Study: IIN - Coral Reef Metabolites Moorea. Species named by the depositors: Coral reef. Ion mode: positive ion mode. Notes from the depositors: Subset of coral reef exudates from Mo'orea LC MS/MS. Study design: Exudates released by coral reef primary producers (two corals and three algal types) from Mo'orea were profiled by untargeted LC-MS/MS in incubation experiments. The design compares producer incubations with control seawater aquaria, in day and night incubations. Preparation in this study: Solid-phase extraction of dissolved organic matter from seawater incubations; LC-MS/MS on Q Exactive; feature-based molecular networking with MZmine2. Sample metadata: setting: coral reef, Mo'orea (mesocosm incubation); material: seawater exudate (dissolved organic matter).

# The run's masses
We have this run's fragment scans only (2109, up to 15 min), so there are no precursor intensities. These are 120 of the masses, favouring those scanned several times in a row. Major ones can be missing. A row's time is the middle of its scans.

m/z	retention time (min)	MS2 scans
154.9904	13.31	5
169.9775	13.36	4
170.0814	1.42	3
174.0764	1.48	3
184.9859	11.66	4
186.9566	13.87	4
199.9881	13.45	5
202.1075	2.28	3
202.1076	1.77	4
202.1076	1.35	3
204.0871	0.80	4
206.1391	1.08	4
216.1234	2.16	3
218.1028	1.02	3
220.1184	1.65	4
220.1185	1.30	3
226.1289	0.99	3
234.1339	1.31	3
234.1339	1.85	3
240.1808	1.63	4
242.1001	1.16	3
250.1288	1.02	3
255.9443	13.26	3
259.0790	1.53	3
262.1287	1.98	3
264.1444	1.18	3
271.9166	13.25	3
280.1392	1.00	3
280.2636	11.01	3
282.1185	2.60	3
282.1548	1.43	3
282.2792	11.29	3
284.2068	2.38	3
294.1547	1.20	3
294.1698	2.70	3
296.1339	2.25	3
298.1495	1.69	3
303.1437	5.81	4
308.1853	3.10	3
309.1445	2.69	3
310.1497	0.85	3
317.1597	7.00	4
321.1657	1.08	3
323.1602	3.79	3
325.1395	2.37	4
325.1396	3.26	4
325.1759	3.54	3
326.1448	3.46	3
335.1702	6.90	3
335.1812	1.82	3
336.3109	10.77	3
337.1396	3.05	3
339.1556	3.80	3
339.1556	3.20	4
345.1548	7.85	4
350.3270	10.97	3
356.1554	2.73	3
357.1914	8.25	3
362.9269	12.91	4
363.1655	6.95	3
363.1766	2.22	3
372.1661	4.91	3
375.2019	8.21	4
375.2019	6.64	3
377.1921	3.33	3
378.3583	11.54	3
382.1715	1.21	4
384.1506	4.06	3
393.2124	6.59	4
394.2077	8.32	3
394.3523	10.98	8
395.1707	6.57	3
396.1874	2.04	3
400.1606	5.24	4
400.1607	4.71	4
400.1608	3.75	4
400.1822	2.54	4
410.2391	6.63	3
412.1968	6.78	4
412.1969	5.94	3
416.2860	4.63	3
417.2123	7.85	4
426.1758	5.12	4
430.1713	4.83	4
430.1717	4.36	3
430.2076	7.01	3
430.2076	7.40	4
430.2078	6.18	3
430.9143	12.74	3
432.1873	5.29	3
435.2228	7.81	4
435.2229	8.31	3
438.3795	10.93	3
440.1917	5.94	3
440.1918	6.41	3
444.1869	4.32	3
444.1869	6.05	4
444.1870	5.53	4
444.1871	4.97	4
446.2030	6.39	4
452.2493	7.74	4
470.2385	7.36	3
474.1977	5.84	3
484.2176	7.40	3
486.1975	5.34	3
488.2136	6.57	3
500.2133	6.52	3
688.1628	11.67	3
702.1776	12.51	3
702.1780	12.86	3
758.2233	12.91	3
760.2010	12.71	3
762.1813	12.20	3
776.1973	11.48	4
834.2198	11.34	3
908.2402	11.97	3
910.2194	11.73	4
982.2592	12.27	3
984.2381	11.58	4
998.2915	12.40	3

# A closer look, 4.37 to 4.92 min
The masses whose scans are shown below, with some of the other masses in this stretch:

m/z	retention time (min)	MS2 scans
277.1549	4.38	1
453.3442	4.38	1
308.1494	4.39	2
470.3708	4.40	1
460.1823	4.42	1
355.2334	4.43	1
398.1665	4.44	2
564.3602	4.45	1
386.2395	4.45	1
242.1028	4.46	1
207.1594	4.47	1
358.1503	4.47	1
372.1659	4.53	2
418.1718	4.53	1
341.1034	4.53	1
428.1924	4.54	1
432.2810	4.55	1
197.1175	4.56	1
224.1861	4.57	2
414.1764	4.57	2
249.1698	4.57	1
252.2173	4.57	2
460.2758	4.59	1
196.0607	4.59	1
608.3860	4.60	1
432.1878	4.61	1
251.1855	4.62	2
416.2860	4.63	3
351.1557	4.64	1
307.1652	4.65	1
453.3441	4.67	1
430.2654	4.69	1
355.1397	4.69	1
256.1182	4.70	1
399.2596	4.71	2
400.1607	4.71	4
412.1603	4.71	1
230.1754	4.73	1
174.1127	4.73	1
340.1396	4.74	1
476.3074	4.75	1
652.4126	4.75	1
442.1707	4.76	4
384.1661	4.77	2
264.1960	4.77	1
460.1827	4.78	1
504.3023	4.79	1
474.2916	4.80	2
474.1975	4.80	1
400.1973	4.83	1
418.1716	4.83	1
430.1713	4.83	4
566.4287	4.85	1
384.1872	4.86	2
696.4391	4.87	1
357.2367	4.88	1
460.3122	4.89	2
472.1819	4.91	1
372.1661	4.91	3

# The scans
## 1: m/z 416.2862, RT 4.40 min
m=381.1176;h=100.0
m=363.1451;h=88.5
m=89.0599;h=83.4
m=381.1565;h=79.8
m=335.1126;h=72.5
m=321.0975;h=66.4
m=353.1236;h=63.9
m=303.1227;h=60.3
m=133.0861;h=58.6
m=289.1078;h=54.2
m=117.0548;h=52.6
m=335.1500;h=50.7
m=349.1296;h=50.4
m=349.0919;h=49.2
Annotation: The ion is C18H42NO9+. This scan alone may not settle the call. Some main peaks are unassigned, so the spectrum may be mixed.

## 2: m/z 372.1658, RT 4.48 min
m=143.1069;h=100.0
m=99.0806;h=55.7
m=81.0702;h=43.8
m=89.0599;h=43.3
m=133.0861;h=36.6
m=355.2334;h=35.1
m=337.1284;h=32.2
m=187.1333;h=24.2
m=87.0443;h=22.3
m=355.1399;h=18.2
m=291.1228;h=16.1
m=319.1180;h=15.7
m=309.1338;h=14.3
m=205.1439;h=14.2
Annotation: Ion C17H26NO8+, likely [M+NH4]+ of C17H22O8; structure open.
Structure candidates for C17H22O8 [M+NH4]+, most likely first: COC(=O)C1C2(C)C(=O)OC(O)C2(C)C2(O)CCC3(C)OC(=O)CC132 17%; other 83%
Fragment ions: m/z 355.1399 C17H23O8+ (loss of NH3); m/z 337.1284 C17H21O7+ (loss of H2O + NH3); m/z 319.1180 C17H19O6+ (loss of 2 H2O + NH3); m/z 309.1338 C16H21O6+ (loss of CH5NO2); m/z 291.1228 C16H19O5+; m/z 205.1439 C10H21O4+; m/z 187.1333 C10H19O3+; m/z 143.1069 C8H15O2+; m/z 133.0861 C6H13O3+; m/z 99.0806 C6H11O+; m/z 89.0599 C4H9O2+; m/z 87.0443 C4H7O2+; m/z 81.0702 C6H9+

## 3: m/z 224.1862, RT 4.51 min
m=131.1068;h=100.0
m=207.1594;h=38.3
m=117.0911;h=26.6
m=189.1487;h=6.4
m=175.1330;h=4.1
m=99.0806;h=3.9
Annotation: Ion C10H26NO4+, likely [M+NH4]+ of C10H22O4; structure open. Class: Organooxygen compounds.
Structure candidates for C10H22O4 [M+NH4]+, most likely first: COCC(C)OCC(C)OCC(C)O 8%; 3-[3-(3-methoxypropoxy)propoxy]propan-1-ol, COCCCOCCCOCCCO 7%; 1-[1-(2-methoxypropoxy)propan-2-yloxy]propan-2-ol, COC(C)COCC(C)OCC(C)O 7%; 1-[2-(2-methoxypropoxy)propoxy]propan-2-ol, COC(C)COC(C)COCC(C)O 3%; other 75%
Fragment ions: m/z 207.1594 C10H23O4+ (loss of NH3); m/z 189.1487 C10H21O3+ (loss of H2O + NH3); m/z 175.1330 C9H19O3+; m/z 131.1068 C7H15O2+; m/z 117.0911 C6H13O2+

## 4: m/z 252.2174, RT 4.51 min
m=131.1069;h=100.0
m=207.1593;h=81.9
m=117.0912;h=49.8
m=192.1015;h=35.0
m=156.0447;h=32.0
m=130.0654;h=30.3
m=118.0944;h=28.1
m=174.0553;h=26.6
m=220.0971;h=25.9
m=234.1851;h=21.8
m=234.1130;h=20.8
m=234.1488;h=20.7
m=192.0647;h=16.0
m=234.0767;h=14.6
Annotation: Ion C12H30NO4+, likely [M+NH4]+ of C12H26O4; structure open.

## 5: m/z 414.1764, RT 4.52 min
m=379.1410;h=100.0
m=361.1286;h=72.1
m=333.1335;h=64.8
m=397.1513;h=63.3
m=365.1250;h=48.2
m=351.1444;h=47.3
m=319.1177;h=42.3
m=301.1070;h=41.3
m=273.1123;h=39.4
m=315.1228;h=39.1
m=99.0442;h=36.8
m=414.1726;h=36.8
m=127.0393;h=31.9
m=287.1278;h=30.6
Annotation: The ion is C19H28NO9+.
Fragment ions: m/z 414.1726 precursor; m/z 361.1286 C19H21O7+ (loss of 2 H2O + NH3); m/z 351.1444 C18H23O7+ (loss of CH5NO2); m/z 333.1335 C18H21O6+; m/z 319.1177 C17H19O6+; m/z 315.1228 C18H19O5+; m/z 301.1070 C17H17O5+; m/z 287.1278 C17H19O4+; m/z 273.1123 C16H17O4+; m/z 127.0393 C6H7O3+; m/z 99.0442 C5H7O2+

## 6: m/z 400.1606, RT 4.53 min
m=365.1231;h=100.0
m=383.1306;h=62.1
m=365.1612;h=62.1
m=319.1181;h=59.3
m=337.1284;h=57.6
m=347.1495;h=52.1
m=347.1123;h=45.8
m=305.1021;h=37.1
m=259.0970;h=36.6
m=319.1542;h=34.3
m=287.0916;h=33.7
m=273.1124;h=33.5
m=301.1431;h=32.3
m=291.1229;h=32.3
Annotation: The ion is C18H26NO9+.
Fragment ions: m/z 365.1231 C18H21O8+ (loss of H2O + NH3); m/z 347.1123 C18H19O7+ (loss of 2 H2O + NH3); m/z 337.1284 C17H21O7+ (loss of CH5NO2); m/z 319.1181 C17H19O6+; m/z 305.1021 C16H17O6+; m/z 291.1229 C16H19O5+; m/z 287.0916 C16H15O5+; m/z 273.1124 C16H17O4+; m/z 259.0970 C15H15O4+

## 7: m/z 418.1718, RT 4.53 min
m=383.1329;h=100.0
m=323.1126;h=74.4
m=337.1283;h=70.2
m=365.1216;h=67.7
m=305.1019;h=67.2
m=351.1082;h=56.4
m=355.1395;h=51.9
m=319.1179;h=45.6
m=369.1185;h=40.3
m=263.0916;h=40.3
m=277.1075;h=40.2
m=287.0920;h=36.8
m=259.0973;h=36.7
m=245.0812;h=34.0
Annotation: Ion C18H28NO10+, likely [M+NH4]+ of C18H24O10; structure open.
Fragment ions: m/z 383.1329 C18H23O9+ (loss of H2O + NH3); m/z 369.1185 C17H21O9+; m/z 355.1395 C17H23O8+ (loss of CH5NO2); m/z 351.1082 C17H19O8+; m/z 337.1283 C17H21O7+; m/z 323.1126 C16H19O7+; m/z 319.1179 C17H19O6+; m/z 305.1019 C16H17O6+; m/z 287.0920 C16H15O5+; m/z 277.1075 C15H17O5+; m/z 259.0973 C15H15O4+

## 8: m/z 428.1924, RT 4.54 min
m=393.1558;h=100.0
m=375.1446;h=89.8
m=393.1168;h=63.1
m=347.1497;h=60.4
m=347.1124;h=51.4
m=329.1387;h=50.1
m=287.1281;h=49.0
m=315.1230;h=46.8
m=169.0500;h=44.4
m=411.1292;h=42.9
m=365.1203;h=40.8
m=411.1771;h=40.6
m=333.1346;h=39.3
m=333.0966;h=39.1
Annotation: The ion is C20H30NO9+.
Fragment ions: m/z 393.1558 C20H25O8+ (loss of H2O + NH3); m/z 375.1446 C20H23O7+ (loss of 2 H2O + NH3); m/z 347.1497 C19H23O6+; m/z 347.1124 C18H19O7+; m/z 333.1346 C18H21O6+; m/z 333.0966 C17H17O7+; m/z 329.1387 C19H21O5+; m/z 315.1230 C18H19O5+; m/z 287.1281 C17H19O4+; m/z 169.0500 C8H9O4+

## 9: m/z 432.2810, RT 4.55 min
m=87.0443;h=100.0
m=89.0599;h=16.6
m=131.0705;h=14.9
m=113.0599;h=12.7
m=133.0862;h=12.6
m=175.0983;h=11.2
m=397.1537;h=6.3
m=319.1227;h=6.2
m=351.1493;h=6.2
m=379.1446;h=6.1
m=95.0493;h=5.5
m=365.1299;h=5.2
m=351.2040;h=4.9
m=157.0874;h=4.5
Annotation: Likely Nonaethylene glycol, OCCOCCOCCOCCOCCOCCOCCOCCOCCO or a close isomer (C18H38O10, [M+NH4]+). This scan alone may not settle the call.
Structure candidates for C18H38O10 [M+NH4]+, most likely first: Nonaethylene glycol, OCCOCCOCCOCCOCCOCCOCCOCCOCCO 27%; other 73%
Fragment ions: m/z 133.0862 C6H13O3+; m/z 131.0705 C6H11O3+; m/z 113.0599 C6H9O2+; m/z 95.0493 C6H7O+; m/z 89.0599 C4H9O2+; m/z 87.0443 C4H7O2+

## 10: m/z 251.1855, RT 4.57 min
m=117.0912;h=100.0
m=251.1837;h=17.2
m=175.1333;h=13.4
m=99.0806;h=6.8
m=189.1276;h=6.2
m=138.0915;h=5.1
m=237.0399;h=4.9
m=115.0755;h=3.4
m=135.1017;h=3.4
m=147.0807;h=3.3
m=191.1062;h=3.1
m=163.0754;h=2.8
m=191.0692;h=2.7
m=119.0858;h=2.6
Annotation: Ion C12H27O5+, likely [M+H]+ of C12H26O5; structure open. Class: Organooxygen compounds.
Fragment ions: m/z 251.1837 precursor; m/z 175.1333 C9H19O3+ (loss of C3H8O2); m/z 117.0912 C6H13O2+; m/z 99.0806 C6H11O+

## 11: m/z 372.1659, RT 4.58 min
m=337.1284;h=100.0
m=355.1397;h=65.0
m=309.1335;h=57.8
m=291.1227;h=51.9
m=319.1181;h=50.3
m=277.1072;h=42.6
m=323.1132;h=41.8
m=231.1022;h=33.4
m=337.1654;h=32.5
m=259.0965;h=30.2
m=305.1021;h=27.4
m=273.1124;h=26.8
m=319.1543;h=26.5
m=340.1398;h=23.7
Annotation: The ion is C17H26NO8+.
Fragment ions: m/z 355.1397 C17H23O8+ (loss of NH3); m/z 340.1398 C16H22NO7+ (loss of CH4O); m/z 337.1284 C17H21O7+ (loss of H2O + NH3); m/z 323.1132 C16H19O7+; m/z 319.1181 C17H19O6+ (loss of 2 H2O + NH3); m/z 309.1335 C16H21O6+ (loss of CH5NO2); m/z 305.1021 C16H17O6+; m/z 291.1227 C16H19O5+; m/z 277.1072 C15H17O5+; m/z 273.1124 C16H17O4+; m/z 259.0965 C15H15O4+; m/z 231.1022 C14H15O3+

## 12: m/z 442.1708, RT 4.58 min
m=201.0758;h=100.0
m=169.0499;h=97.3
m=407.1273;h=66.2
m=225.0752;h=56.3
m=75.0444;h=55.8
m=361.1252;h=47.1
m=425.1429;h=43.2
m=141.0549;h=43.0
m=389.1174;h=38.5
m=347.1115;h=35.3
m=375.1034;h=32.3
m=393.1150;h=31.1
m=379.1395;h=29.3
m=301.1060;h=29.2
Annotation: Best ion formula, uncertain: C20H28NO10+.
Fragment ions: m/z 379.1395 C19H23O8+ (loss of CH5NO2); m/z 225.0752 C11H13O5+; m/z 201.0758 C9H13O5+; m/z 169.0499 C8H9O4+; m/z 141.0549 C7H9O3+; m/z 75.0444 C3H7O2+

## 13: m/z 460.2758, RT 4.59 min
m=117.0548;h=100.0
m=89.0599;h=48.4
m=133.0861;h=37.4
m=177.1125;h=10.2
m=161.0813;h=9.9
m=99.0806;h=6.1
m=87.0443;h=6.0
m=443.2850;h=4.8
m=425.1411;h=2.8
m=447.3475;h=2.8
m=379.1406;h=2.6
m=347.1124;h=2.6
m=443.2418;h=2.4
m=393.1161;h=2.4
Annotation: [M+NH4]+ of C19H38O11, probably COC(=O)COCCOCCOCCOCCOCCOCCOCCOCCO.
Structure candidates for C19H38O11 [M+NH4]+, most likely first: COC(=O)COCCOCCOCCOCCOCCOCCOCCOCCO 72%; O=C(O)CCOCCOCCOCCOCCOCCOCCOCCOCCO 5%; other 23%
Fragment ions: m/z 177.1125 C8H17O4+ from *CCOCCOCCOCCO; m/z 161.0813 C7H13O4+; m/z 133.0861 C6H13O3+ from *CCOCCOCCO; m/z 117.0548 C5H9O3+; m/z 99.0806 C6H11O+; m/z 89.0599 C4H9O2+ from *CCOCCO; m/z 87.0443 C4H7O2+

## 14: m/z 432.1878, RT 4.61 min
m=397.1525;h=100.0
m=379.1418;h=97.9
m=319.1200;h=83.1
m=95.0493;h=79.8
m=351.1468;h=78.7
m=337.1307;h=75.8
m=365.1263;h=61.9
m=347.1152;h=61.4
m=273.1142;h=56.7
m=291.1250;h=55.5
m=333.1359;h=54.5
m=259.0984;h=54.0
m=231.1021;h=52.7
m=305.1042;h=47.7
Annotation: Best ion formula, uncertain: C19H30NO10+. This ion alone may not settle the call.

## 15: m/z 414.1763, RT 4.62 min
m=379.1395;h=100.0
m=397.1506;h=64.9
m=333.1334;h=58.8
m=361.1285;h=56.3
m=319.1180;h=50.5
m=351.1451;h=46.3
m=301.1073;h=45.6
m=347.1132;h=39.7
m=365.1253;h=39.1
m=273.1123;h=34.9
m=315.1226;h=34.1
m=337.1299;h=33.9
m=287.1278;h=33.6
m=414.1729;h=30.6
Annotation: The ion is C19H28NO9+.
Fragment ions: m/z 414.1729 precursor; m/z 397.1506 C19H25O9+ (loss of NH3); m/z 379.1395 C19H23O8+ (loss of H2O + NH3); m/z 361.1285 C19H21O7+ (loss of 2 H2O + NH3); m/z 351.1451 C18H23O7+ (loss of CH5NO2); m/z 347.1132 C18H19O7+; m/z 333.1334 C18H21O6+; m/z 319.1180 C17H19O6+; m/z 315.1226 C18H19O5+; m/z 301.1073 C17H17O5+; m/z 287.1278 C17H19O4+; m/z 273.1123 C16H17O4+

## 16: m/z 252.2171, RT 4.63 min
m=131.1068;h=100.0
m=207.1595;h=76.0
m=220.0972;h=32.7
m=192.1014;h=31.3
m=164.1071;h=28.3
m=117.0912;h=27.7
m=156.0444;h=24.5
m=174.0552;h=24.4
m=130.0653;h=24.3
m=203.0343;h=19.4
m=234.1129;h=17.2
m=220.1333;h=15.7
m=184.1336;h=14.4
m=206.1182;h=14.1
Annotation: Ion C12H30NO4+, likely [M+NH4]+ of C12H26O4; structure open.

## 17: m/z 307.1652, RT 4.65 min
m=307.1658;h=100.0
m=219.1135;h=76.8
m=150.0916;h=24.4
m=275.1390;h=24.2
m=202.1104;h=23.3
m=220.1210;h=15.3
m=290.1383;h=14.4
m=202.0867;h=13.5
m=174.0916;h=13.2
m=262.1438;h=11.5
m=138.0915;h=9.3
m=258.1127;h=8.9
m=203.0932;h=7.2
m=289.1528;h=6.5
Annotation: The ion is C16H23N2O4+.
Fragment ions: m/z 307.1658 precursor; m/z 290.1383 C16H20NO4+ (loss of NH3); m/z 275.1390 C15H19N2O3+ (loss of CH4O); m/z 262.1438 C15H20NO3+ (loss of CH3NO); m/z 258.1127 C15H16NO3+; m/z 220.1210 C12H16N2O2+•; m/z 219.1135 C12H15N2O2+ (loss of C4H8O2); m/z 202.1104 C12H14N2O+•; m/z 202.0867 C12H12NO2+; m/z 174.0916 C11H12NO+; m/z 150.0916 C9H12NO+; m/z 138.0915 C8H12NO+

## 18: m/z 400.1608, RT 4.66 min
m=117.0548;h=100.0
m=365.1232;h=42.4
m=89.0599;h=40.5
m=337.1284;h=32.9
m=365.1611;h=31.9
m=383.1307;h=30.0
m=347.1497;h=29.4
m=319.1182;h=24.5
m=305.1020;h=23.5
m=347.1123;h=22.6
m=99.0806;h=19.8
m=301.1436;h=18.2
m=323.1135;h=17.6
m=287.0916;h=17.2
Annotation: Ion C18H26NO9+, likely [M+NH4]+ of C18H22O9; structure open.
Fragment ions: m/z 365.1232 C18H21O8+ (loss of H2O + NH3); m/z 347.1123 C18H19O7+ (loss of 2 H2O + NH3); m/z 337.1284 C17H21O7+ (loss of CH5NO2); m/z 323.1135 C16H19O7+ (loss of C2H7NO2); m/z 319.1182 C17H19O6+; m/z 305.1020 C16H17O6+; m/z 287.0916 C16H15O5+; m/z 117.0548 C5H9O3+; m/z 99.0806 C6H11O+; m/z 89.0599 C4H9O2+

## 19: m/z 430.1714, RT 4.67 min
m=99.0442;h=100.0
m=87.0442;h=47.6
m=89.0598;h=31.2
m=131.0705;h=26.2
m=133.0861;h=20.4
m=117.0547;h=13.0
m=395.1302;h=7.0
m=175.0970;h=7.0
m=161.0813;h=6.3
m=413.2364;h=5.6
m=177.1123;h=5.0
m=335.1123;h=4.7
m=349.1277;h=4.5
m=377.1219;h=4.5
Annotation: Ion C19H28NO10+, likely [M+NH4]+ of C19H24O10; structure open.
Fragment ions: m/z 349.1277 C18H21O7+; m/z 335.1123 C17H19O7+; m/z 177.1123 C8H17O4+; m/z 175.0970 C8H15O4+; m/z 161.0813 C7H13O4+; m/z 133.0861 C6H13O3+; m/z 131.0705 C6H11O3+; m/z 117.0547 C5H9O3+; m/z 99.0442 C5H7O2+; m/z 89.0598 C4H9O2+; m/z 87.0442 C4H7O2+

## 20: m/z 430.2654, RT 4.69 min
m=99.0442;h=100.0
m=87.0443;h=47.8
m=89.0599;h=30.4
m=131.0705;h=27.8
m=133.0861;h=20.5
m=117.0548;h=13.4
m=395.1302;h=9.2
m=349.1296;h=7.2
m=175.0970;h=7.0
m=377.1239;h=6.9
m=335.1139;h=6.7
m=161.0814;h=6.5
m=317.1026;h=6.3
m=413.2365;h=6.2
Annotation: [M+NH4]+ of C18H36O10; a weak lead is COC(=O)CCOCCOCCOCCOCCOCCOCCOCCO or something close to it.
Structure candidates for C18H36O10 [M+NH4]+, most likely first: COC(=O)CCOCCOCCOCCOCCOCCOCCOCCO 27%; other 73%
Fragment ions: m/z 175.0970 C8H15O4+; m/z 161.0814 C7H13O4+; m/z 133.0861 C6H13O3+; m/z 131.0705 C6H11O3+; m/z 117.0548 C5H9O3+; m/z 99.0442 C5H7O2+; m/z 89.0599 C4H9O2+; m/z 87.0443 C4H7O2+

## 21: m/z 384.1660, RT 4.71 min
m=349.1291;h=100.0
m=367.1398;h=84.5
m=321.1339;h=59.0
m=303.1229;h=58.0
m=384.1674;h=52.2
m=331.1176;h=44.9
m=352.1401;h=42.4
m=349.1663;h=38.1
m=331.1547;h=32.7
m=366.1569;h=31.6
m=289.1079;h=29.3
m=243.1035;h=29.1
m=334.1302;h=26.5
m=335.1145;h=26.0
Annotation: The ion is C18H26NO8+.
Fragment ions: m/z 384.1674 precursor; m/z 367.1398 C18H23O8+ (loss of NH3); m/z 352.1401 C17H22NO7+ (loss of CH4O); m/z 349.1291 C18H21O7+ (loss of H2O + NH3); m/z 331.1176 C18H19O6+ (loss of 2 H2O + NH3); m/z 321.1339 C17H21O6+ (loss of CH5NO2); m/z 303.1229 C17H19O5+; m/z 289.1079 C16H17O5+

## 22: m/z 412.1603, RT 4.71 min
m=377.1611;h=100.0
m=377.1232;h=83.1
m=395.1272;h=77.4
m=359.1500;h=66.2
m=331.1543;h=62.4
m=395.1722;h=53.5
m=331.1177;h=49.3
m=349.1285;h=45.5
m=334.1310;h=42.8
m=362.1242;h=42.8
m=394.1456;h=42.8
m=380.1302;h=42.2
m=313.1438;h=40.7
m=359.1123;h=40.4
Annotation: The ion is C19H26NO9+.
Fragment ions: m/z 377.1232 C19H21O8+ (loss of H2O + NH3); m/z 362.1242 C18H20NO7+; m/z 359.1123 C19H19O7+ (loss of 2 H2O + NH3); m/z 349.1285 C18H21O7+ (loss of CH5NO2); m/z 331.1177 C18H19O6+

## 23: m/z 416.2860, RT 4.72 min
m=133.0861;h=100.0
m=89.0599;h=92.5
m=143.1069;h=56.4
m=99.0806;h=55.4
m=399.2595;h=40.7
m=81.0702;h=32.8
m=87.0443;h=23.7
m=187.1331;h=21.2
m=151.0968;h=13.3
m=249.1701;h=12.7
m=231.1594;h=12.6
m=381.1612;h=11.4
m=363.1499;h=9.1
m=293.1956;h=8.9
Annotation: Ion C18H42NO9+, likely [M+NH4]+ of C18H38O9; structure open.
Fragment ions: m/z 399.2595 C18H39O9+ (loss of NH3); m/z 187.1331 C10H19O3+; m/z 151.0968 C6H15O4+; m/z 143.1069 C8H15O2+; m/z 133.0861 C6H13O3+; m/z 99.0806 C6H11O+; m/z 89.0599 C4H9O2+; m/z 87.0443 C4H7O2+; m/z 81.0702 C6H9+

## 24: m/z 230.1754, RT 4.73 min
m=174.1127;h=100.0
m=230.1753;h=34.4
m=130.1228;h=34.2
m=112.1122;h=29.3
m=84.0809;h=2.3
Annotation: [M+H]+ of C12H23NO3, probably Icaridin, CCC(C)OC(=O)N1CCCCC1CCO.
Structure candidates for C12H23NO3 [M+H]+, most likely first: Icaridin, CCC(C)OC(=O)N1CCCCC1CCO 81%; other 19%
Fragment ions: m/z 230.1753 precursor; m/z 174.1127 C8H16NO3+ from *OC(=O)N1CCCCC1CCO; m/z 130.1228 C7H16NO+ from *N1CCCCC1CCO; m/z 112.1122 C7H14N+

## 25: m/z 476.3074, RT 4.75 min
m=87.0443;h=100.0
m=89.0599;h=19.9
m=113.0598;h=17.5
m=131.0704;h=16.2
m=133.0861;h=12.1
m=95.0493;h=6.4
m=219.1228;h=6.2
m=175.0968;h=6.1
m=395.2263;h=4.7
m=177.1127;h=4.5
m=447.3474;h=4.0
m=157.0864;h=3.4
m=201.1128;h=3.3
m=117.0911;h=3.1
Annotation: [M+NH4]+ of C20H42O11, probably decaethylene glycol, OCCOCCOCCOCCOCCOCCOCCOCCOCCOCCO. Class: Organooxygen compounds.
Structure candidates for C20H42O11 [M+NH4]+, most likely first: decaethylene glycol, OCCOCCOCCOCCOCCOCCOCCOCCOCCOCCO 72%; COC(COCCOCCOCCOCCOCCOCCOCCOCCO)OC 3%; other 25%
Fragment ions: m/z 219.1228 C10H19O5+; m/z 177.1127 C8H17O4+ from *CCOCCOCCOCCO; m/z 175.0968 C8H15O4+; m/z 133.0861 C6H13O3+ from *CCOCCOCCO; m/z 131.0704 C6H11O3+; m/z 113.0598 C6H9O2+; m/z 95.0493 C6H7O+; m/z 89.0599 C4H9O2+ from *CCOCCO; m/z 87.0443 C4H7O2+

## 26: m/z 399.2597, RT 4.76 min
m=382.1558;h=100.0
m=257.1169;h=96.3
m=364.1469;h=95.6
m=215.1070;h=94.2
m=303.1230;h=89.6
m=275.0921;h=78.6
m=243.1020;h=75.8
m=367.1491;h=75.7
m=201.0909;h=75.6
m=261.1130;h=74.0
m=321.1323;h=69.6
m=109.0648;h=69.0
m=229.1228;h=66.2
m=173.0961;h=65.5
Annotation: Comes out with scan 23, and together they fit one molecule, C18H38O9, as [M+NH4]+ there and [M+H]+ here. That would make the ion C18H39O9+.

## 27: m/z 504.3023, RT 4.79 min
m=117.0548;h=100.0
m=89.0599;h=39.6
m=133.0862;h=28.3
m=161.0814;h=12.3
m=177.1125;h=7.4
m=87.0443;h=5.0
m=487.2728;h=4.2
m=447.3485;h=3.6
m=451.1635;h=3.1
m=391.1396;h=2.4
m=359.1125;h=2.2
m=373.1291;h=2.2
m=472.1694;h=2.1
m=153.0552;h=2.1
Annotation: [M+NH4]+ of C21H42O12, probably COC(=O)COCCOCCOCCOCCOCCOCCOCCOCCOCCO.
Structure candidates for C21H42O12 [M+NH4]+, most likely first: COC(=O)COCCOCCOCCOCCOCCOCCOCCOCCOCCO 76%; other 24%
Fragment ions: m/z 177.1125 C8H17O4+ from *CCOCCOCCOCCO; m/z 161.0814 C7H13O4+; m/z 133.0862 C6H13O3+ from *CCOCCOCCO; m/z 117.0548 C5H9O3+; m/z 89.0599 C4H9O2+ from *CCOCCO; m/z 87.0443 C4H7O2+

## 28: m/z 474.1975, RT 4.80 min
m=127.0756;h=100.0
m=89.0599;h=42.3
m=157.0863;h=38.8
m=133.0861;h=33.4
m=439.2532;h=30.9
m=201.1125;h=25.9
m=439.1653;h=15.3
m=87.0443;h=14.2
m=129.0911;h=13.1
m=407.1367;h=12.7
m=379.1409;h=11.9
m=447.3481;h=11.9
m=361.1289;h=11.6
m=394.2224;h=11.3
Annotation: Ion C21H32NO11+, likely [M+NH4]+ of C21H28O11; structure open.
Fragment ions: m/z 361.1289 C19H21O7+; m/z 201.1125 C10H17O4+; m/z 157.0863 C8H13O3+; m/z 133.0861 C6H13O3+; m/z 129.0911 C7H13O2+; m/z 127.0756 C7H11O2+; m/z 89.0599 C4H9O2+; m/z 87.0443 C4H7O2+

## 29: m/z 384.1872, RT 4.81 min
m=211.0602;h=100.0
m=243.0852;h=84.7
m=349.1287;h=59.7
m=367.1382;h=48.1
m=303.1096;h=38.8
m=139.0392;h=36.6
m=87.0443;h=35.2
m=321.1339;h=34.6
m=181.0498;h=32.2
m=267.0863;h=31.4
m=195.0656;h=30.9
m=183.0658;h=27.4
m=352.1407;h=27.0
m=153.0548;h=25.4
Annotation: Fragments with one fitting formula: 153.0548 C8H9O3+, 139.0392 C7H7O3+, 87.0443 C4H7O2+.

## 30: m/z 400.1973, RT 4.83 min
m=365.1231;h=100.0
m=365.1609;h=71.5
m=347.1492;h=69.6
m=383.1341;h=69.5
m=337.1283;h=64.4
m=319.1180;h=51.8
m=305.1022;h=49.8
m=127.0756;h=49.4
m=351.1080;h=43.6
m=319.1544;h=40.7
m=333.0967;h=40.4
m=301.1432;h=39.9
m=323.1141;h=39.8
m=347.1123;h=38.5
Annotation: Losses from the precursor: H2O + NH3 to 365.1609. Fragments with one fitting formula: 127.0756 C7H11O2+.

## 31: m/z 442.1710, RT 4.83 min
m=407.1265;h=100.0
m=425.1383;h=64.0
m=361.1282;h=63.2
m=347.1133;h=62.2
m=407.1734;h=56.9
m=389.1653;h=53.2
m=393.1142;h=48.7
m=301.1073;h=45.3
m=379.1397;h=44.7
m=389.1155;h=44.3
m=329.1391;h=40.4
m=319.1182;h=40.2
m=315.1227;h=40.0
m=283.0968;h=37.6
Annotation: The ion is C20H28NO10+.
Fragment ions: m/z 379.1397 C19H23O8+ (loss of CH5NO2); m/z 361.1282 C19H21O7+; m/z 347.1133 C18H19O7+; m/z 329.1391 C19H21O5+; m/z 319.1182 C17H19O6+; m/z 315.1227 C18H19O5+; m/z 301.1073 C17H17O5+; m/z 283.0968 C17H15O4+

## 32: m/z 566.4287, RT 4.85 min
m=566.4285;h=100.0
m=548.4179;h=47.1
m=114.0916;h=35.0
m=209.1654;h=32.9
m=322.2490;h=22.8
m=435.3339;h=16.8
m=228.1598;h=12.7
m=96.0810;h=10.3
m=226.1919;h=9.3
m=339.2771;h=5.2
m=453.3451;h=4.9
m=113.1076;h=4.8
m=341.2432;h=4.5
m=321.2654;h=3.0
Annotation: [M+H]+ of C30H55N5O5; best candidate, uncertain: O=C1CCCCCNC(=O)CCCCCNC(=O)CCCCCNC(=O)CCCCCNC(=O)CCCCCN1.
Structure candidates for C30H55N5O5 [M+H]+, most likely first: O=C1CCCCCNC(=O)CCCCCNC(=O)CCCCCNC(=O)CCCCCNC(=O)CCCCCN1 58%; other 42%
Fragment ions: m/z 566.4285 precursor; m/z 548.4179 C30H54N5O4+ (loss of H2O); m/z 453.3451 C24H45N4O4+; m/z 435.3339 C24H43N4O3+; m/z 341.2432 C18H33N2O4+; m/z 322.2490 C18H32N3O2+; m/z 321.2654 C18H33N4O+; m/z 228.1598 C12H22NO3+; m/z 226.1919 C12H24N3O+; m/z 209.1654 C12H21N2O+; m/z 114.0916 C6H12NO+; m/z 113.1076 C6H13N2+; m/z 96.0810 C6H10N+

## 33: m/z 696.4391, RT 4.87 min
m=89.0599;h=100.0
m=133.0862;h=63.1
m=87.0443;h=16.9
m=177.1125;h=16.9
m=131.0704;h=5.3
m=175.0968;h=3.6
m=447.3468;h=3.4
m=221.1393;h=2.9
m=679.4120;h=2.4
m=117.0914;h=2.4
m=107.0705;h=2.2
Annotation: [M+NH4]+ of C30H62O16, probably HO-PEG15-OH, OCCOCCOCCOCCOCCOCCOCCOCCOCCOCCOCCOCCOCCOCCOCCO.
Structure candidates for C30H62O16 [M+NH4]+, most likely first: HO-PEG15-OH, OCCOCCOCCOCCOCCOCCOCCOCCOCCOCCOCCOCCOCCOCCOCCO 89%; other 11%
Fragment ions: m/z 177.1125 C8H17O4+ from *CCOCCOCCOCCO; m/z 133.0862 C6H13O3+ from *CCOCCOCCO; m/z 131.0704 C6H11O3+; m/z 89.0599 C4H9O2+ from *CCOCCO; m/z 87.0443 C4H7O2+

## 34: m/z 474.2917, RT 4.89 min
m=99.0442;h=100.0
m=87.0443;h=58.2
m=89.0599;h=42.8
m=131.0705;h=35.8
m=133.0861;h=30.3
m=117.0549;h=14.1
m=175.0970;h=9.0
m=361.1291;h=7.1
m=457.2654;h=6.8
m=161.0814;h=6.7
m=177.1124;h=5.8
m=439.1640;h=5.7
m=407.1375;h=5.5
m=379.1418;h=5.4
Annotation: [M+NH4]+ of C20H40O11; a weak lead is COC(=O)CCOCCOCCOCCOCCOCCOCCOCCOCCO or something close to it.
Structure candidates for C20H40O11 [M+NH4]+, most likely first: COC(=O)CCOCCOCCOCCOCCOCCOCCOCCOCCO 16%; other 84%
Fragment ions: m/z 457.2654 C20H41O11+ (loss of NH3); m/z 177.1124 C8H17O4+; m/z 175.0970 C8H15O4+; m/z 161.0814 C7H13O4+; m/z 133.0861 C6H13O3+; m/z 131.0705 C6H11O3+; m/z 117.0549 C5H9O3+; m/z 99.0442 C5H7O2+; m/z 89.0599 C4H9O2+; m/z 87.0443 C4H7O2+

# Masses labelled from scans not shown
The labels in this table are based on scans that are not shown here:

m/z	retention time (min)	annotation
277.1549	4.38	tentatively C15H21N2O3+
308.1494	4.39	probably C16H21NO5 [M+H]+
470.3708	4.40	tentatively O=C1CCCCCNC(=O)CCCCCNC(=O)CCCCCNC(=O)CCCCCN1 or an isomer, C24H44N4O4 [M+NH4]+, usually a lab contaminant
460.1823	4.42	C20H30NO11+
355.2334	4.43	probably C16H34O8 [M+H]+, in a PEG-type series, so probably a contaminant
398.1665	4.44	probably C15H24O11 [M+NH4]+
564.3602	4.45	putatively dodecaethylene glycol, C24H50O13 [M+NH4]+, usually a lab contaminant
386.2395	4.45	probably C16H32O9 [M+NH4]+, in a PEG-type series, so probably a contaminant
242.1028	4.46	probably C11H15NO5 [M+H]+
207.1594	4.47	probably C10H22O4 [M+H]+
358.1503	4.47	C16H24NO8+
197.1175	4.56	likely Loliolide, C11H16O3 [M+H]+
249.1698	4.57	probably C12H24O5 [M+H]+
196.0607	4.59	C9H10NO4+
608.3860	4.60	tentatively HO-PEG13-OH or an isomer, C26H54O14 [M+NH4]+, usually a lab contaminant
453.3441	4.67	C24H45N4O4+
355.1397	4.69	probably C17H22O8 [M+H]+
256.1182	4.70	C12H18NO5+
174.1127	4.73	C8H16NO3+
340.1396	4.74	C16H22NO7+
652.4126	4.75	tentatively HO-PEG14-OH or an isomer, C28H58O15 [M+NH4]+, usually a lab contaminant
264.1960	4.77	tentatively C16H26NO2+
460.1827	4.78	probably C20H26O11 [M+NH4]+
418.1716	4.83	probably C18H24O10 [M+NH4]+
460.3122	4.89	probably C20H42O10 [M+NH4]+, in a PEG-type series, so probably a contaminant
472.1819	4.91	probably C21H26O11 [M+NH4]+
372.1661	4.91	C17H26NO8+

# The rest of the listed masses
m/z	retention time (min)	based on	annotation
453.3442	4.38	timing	probably [M+H]+ of the molecule that gives 470.3708 (tentatively O=C1CCCCCNC(=O)CCCCCNC(=O)CCCCCNC(=O)CCCCCN1 or an isomer), usually a lab contaminant
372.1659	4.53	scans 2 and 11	probably C17H22O8 [M+NH4]+
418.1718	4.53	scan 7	probably C18H24O10 [M+NH4]+
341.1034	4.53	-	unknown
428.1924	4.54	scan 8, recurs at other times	C20H30NO9+ (perhaps background, or a peak's tail)
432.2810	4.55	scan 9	likely Nonaethylene glycol or an isomer, C18H38O10 [M+NH4]+, usually a lab contaminant
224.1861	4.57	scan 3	probably C10H22O4 [M+NH4]+
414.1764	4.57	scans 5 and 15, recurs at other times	C19H28NO9+ (perhaps background, or a peak's tail)
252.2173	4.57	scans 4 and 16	probably C12H26O4 [M+NH4]+
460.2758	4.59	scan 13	likely COC(=O)COCCOCCOCCOCCOCCOCCOCCOCCO, C19H38O11 [M+NH4]+, usually a lab contaminant
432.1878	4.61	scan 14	tentatively C19H30NO10+
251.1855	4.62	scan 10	probably C12H26O5 [M+H]+
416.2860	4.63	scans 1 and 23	probably C18H38O9 [M+NH4]+, in a PEG-type series, so probably a contaminant
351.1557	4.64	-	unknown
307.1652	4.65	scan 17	C16H23N2O4+
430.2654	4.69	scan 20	tentatively COC(=O)CCOCCOCCOCCOCCOCCOCCOCCO or an isomer, C18H36O10 [M+NH4]+, usually a lab contaminant
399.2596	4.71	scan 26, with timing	probably [M+H]+ of the molecule that gives 416.2860 (C18H38O9), in a PEG-type series, so probably a contaminant
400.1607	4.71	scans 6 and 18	probably C18H22O9 [M+NH4]+
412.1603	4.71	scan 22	C19H26NO9+
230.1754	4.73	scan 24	likely Icaridin, C12H23NO3 [M+H]+
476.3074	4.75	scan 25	likely decaethylene glycol, C20H42O11 [M+NH4]+, usually a lab contaminant
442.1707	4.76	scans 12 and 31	tentatively C20H28NO10+
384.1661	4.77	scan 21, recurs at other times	C18H26NO8+ (perhaps background, or a peak's tail)
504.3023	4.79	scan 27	likely COC(=O)COCCOCCOCCOCCOCCOCCOCCOCCOCCO, C21H42O12 [M+NH4]+, usually a lab contaminant
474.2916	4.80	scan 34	tentatively COC(=O)CCOCCOCCOCCOCCOCCOCCOCCOCCO or an isomer, C20H40O11 [M+NH4]+, usually a lab contaminant
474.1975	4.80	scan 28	probably C21H28O11 [M+NH4]+
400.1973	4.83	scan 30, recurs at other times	unknown (perhaps background, or a peak's tail)
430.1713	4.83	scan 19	probably C19H24O10 [M+NH4]+
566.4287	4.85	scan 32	tentatively O=C1CCCCCNC(=O)CCCCCNC(=O)CCCCCNC(=O)CCCCCNC(=O)CCCCCN1, C30H55N5O5 [M+H]+, usually a lab contaminant
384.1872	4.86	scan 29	unknown
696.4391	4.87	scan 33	likely HO-PEG15-OH, C30H62O16 [M+NH4]+, usually a lab contaminant
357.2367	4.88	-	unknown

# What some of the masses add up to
- At 4.40 min, 2 masses probably come from one molecule, tentatively O=C1CCCCCNC(=O)CCCCCNC(=O)CCCCCNC(=O)CCCCCN1 or an isomer (C24H44N4O4), usually a lab contaminant: 470.3708 [M+NH4]+ and 453.3442 [M+H]+.
- At 4.63 min, 2 masses probably come from one molecule, C18H38O9, in a PEG-type series, so probably a contaminant: 416.2860 [M+NH4]+ and 399.2596 [M+H]+.